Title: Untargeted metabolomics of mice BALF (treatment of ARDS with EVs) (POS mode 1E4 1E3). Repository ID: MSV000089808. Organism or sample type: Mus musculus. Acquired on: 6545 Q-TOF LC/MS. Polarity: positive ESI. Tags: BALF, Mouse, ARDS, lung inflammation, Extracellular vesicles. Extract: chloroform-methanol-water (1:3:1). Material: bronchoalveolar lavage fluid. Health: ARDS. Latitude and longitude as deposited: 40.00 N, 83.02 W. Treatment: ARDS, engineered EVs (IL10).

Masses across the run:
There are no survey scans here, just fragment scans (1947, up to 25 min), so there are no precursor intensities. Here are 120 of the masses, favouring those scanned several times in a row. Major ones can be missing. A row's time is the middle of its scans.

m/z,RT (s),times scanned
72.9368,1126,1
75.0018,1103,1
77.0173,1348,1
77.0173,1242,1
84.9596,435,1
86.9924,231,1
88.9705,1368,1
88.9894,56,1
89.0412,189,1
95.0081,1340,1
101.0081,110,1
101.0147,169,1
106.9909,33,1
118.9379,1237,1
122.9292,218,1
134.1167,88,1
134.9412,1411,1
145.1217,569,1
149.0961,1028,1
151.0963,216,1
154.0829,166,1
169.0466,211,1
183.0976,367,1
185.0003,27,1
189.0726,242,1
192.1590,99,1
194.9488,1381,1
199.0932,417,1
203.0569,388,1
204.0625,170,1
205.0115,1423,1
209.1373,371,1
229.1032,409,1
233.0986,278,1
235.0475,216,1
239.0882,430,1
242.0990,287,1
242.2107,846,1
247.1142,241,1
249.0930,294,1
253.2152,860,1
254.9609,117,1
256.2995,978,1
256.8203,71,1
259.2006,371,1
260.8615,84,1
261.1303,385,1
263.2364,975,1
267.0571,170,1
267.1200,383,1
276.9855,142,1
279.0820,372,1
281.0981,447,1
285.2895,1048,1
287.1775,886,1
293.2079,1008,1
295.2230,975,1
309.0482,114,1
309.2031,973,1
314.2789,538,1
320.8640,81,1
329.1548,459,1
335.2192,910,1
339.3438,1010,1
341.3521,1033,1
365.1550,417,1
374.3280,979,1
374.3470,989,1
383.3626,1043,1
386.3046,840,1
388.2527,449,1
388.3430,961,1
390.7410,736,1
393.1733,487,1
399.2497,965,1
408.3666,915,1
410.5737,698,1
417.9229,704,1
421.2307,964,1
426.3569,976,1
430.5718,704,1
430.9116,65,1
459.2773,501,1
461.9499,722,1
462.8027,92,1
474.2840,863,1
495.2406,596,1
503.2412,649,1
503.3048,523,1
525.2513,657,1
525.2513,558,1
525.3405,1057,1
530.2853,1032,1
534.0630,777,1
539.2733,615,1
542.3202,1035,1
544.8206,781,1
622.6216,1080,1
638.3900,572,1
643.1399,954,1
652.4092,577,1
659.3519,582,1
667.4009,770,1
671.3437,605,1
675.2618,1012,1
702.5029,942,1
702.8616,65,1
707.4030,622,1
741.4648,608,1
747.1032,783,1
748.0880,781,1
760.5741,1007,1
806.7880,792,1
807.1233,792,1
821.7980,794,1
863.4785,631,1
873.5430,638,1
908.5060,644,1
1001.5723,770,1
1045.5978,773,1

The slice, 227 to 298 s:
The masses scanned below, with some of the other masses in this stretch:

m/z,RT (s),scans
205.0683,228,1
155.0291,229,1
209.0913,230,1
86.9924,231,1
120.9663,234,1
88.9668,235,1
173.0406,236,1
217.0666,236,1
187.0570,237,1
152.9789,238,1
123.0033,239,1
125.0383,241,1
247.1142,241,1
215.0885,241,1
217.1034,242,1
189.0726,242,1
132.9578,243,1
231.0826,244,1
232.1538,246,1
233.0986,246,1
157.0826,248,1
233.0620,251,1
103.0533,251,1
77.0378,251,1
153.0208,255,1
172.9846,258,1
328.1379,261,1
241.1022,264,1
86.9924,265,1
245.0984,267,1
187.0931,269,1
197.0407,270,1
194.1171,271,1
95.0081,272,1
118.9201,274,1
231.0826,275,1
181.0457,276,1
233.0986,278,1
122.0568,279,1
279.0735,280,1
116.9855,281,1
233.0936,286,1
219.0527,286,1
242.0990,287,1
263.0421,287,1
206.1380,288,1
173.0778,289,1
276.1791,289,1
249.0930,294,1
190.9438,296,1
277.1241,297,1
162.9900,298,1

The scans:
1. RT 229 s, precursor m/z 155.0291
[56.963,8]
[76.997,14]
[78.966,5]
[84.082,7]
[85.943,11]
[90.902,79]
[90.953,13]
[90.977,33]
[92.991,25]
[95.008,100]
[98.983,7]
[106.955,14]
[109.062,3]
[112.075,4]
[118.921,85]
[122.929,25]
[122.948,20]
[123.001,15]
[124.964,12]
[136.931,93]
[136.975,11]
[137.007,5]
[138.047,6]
Likely inorganic or metal-containing ion. A better scan would help confirm this. (p = 0.77)

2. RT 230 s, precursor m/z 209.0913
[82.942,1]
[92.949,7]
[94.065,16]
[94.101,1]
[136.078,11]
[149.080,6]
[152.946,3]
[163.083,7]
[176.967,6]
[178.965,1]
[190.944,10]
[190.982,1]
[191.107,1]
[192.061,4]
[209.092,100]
Likely formula C10H12N2O3 ([M+H]+, ion C10H13N2O3+).

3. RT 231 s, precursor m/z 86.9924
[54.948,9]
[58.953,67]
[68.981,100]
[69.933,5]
Likely inorganic or metal-containing ion. (p = 0.80)

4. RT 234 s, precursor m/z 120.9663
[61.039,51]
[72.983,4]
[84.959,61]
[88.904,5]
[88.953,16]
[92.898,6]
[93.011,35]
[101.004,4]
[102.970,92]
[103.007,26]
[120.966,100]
Likely inorganic or metal-containing ion. (p = 0.80)

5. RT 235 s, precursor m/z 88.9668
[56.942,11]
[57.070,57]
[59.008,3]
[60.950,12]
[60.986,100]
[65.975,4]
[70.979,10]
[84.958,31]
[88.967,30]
Likely inorganic or metal-containing ion. (p = 0.80)

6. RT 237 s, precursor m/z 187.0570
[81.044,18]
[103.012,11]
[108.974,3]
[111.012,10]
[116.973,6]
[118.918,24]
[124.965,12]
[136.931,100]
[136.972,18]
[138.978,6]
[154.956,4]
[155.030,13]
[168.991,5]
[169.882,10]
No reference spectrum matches. No formula scored well. Losses from the precursor: CH4O to 155.030.

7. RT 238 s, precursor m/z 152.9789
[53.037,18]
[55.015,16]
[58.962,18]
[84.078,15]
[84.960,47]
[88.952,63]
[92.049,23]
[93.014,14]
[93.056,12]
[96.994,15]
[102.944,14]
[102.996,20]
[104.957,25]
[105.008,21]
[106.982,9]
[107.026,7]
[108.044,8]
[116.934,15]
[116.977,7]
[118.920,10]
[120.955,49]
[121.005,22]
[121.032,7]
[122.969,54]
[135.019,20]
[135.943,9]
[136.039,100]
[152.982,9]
Likely inorganic or metal-containing ion. A better scan would help confirm this. (p = 0.78)

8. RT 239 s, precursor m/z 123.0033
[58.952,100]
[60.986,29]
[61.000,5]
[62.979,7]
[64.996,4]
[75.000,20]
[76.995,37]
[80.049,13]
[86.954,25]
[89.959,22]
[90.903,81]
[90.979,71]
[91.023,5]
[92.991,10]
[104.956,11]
Likely inorganic or metal-containing ion. A better scan would help confirm this. (p = 0.76)

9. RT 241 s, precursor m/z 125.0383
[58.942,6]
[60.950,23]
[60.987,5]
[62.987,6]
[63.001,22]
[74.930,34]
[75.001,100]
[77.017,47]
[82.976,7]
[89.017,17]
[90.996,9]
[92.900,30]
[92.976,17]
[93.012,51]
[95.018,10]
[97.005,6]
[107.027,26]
Probably not a sample metabolite as such: aluminium adduct ion, AlC2H10O4+. (p = 0.68)

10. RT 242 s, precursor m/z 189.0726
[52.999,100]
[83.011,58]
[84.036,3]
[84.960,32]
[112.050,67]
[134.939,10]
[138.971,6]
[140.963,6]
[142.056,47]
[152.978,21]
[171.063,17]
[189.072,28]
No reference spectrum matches. Candidate ion formulas, none certain: C6H14NaO5+, score 0.45.

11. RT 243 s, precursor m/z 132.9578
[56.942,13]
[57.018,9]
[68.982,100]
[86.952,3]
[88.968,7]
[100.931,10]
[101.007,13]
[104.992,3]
Likely inorganic or metal-containing ion. (p = 0.80)

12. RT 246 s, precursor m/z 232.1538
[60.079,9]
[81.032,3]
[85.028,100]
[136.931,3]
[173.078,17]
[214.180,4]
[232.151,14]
Composition C11H22NO4+; not identified further. A better scan would help confirm this. (p = 0.90).
Fragment ions: 232.151 = precursor; 85.028 = C4H5O2+

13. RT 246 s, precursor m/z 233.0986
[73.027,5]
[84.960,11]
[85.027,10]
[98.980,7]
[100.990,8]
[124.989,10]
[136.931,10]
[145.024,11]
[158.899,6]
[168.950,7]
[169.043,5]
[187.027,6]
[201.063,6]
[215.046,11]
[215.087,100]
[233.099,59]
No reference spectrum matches. Candidate ion formulas, none certain: C14H17OS+, score 0.09. Losses from the precursor: H2O to 215.087.

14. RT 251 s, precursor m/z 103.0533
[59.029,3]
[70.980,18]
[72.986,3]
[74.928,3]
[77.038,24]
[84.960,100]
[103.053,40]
Composition C8H7+; not identified further. Possibly formed in the source. Some main peaks are unassigned, so the spectrum may be mixed.

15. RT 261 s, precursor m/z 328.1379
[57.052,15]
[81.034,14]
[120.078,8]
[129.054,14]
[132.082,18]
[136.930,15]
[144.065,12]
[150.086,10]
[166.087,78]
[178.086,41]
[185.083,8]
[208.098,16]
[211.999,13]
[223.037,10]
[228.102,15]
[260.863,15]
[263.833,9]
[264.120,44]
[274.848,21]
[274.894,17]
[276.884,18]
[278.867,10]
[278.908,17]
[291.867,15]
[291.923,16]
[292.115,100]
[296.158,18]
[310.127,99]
Likely formula C15H21NO7 ([M+H]+, ion C15H22NO7+).

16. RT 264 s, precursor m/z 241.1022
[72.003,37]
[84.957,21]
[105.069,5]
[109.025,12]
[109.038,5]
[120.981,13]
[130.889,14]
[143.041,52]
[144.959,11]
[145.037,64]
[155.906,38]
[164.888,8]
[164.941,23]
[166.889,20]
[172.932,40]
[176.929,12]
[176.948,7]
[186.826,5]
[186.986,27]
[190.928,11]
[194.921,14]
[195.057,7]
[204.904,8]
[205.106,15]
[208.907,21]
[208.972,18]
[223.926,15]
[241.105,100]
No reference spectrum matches. No formula scored well.

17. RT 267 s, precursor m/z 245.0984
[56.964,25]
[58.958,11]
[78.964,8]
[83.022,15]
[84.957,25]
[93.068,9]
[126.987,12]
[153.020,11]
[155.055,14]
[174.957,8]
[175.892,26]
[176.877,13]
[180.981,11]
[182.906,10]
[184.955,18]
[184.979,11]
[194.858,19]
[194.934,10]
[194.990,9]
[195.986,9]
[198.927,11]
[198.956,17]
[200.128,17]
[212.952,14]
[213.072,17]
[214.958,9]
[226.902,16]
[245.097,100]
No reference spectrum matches. No formula scored well. Losses from the precursor: CH4O to 213.072.

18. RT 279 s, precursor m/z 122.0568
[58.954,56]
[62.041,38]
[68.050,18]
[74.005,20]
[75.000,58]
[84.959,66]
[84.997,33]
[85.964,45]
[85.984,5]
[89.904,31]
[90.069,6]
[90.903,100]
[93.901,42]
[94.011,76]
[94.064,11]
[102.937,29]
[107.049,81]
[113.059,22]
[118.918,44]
Tentative composition C5H9NNaO+. Another ion of the same compound would help confirm this. Some main peaks are unassigned, so the spectrum may be mixed.

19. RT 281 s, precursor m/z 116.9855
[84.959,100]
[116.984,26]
Likely inorganic or metal-containing ion. (p = 0.80)

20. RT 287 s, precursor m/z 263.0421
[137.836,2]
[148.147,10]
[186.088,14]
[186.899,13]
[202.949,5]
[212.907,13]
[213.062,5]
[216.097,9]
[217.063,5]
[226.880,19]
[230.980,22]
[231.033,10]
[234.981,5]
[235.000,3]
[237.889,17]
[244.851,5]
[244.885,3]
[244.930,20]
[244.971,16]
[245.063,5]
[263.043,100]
Likely inorganic or metal-containing ion. (p = 0.65)

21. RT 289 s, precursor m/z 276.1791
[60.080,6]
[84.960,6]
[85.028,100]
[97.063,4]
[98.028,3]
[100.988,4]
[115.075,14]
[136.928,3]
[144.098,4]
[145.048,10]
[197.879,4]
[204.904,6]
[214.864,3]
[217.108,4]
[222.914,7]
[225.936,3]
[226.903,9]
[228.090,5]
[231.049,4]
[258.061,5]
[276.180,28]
Fragments are those of a acylcarnitine. Mass fits CAR 6:0;O, C13H25NO5, as [M+H]+. The places of the oxygens and of any double bond are not determined.
Fragment ions: 276.180 = precursor; 145.048 = C6H9O4+; 115.075 = C6H11O2+; 85.028 = C4H5O2+; 60.080 = C3H10N+

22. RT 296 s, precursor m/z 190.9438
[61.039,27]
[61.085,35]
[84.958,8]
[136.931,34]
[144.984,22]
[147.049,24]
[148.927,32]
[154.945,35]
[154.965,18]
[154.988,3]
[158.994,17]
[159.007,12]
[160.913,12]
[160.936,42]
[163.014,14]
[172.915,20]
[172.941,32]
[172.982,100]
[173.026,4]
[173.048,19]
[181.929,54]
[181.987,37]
Likely inorganic or metal-containing ion. (p = 0.65)

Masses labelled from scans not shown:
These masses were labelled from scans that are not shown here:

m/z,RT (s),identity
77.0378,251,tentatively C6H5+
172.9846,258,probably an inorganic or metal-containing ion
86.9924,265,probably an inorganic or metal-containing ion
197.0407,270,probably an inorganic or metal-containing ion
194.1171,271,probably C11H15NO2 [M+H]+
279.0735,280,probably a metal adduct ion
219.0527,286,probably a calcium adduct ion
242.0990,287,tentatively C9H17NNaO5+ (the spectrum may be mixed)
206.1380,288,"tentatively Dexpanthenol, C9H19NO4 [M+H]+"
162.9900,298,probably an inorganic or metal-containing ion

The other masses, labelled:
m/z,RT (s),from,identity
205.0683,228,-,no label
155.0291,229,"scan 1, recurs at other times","probably an inorganic or metal-containing ion (perhaps background, or a peak's tail)"
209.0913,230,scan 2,probably C10H12N2O3 [M+H]+
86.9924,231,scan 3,probably an inorganic or metal-containing ion
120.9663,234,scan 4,probably an inorganic or metal-containing ion
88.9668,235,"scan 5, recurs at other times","probably an inorganic or metal-containing ion (perhaps background, or a peak's tail)"
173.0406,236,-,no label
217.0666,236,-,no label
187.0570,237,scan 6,no label
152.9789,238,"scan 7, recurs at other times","probably an inorganic or metal-containing ion (perhaps background, or a peak's tail)"
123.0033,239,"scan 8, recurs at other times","probably an inorganic or metal-containing ion (perhaps background, or a peak's tail)"
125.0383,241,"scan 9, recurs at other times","probably an aluminium adduct ion (perhaps background, or a peak's tail)"
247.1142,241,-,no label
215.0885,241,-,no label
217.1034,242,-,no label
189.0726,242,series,"probably an ethoxylated polymer, one of a series 44.026 Da apart in neutral mass"
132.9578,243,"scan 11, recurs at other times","probably an inorganic or metal-containing ion (perhaps background, or a peak's tail)"
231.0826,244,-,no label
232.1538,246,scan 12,probably C11H22NO4+
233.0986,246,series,"probably an ethoxylated polymer, one of a series 44.026 Da apart in neutral mass"
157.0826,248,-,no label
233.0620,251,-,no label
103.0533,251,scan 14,probably C8H7+ (the spectrum may be mixed)
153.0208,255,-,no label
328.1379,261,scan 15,probably C15H21NO7 [M+H]+
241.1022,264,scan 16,no label
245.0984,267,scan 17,no label
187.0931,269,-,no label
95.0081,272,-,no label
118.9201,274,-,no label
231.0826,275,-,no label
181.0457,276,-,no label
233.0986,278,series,"probably an ethoxylated polymer, one of a series 44.026 Da apart in neutral mass"
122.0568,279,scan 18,tentatively C5H9NNaO+ (the spectrum may be mixed)
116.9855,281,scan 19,probably an inorganic or metal-containing ion
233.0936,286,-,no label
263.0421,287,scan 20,probably an inorganic or metal-containing ion
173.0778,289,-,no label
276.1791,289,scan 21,"CAR 6:0;O, C13H25NO5 [M+H]+"
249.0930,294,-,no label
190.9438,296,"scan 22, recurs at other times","probably an inorganic or metal-containing ion (perhaps background, or a peak's tail)"
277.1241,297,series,"probably an ethoxylated polymer, one of a series 44.026 Da apart in neutral mass"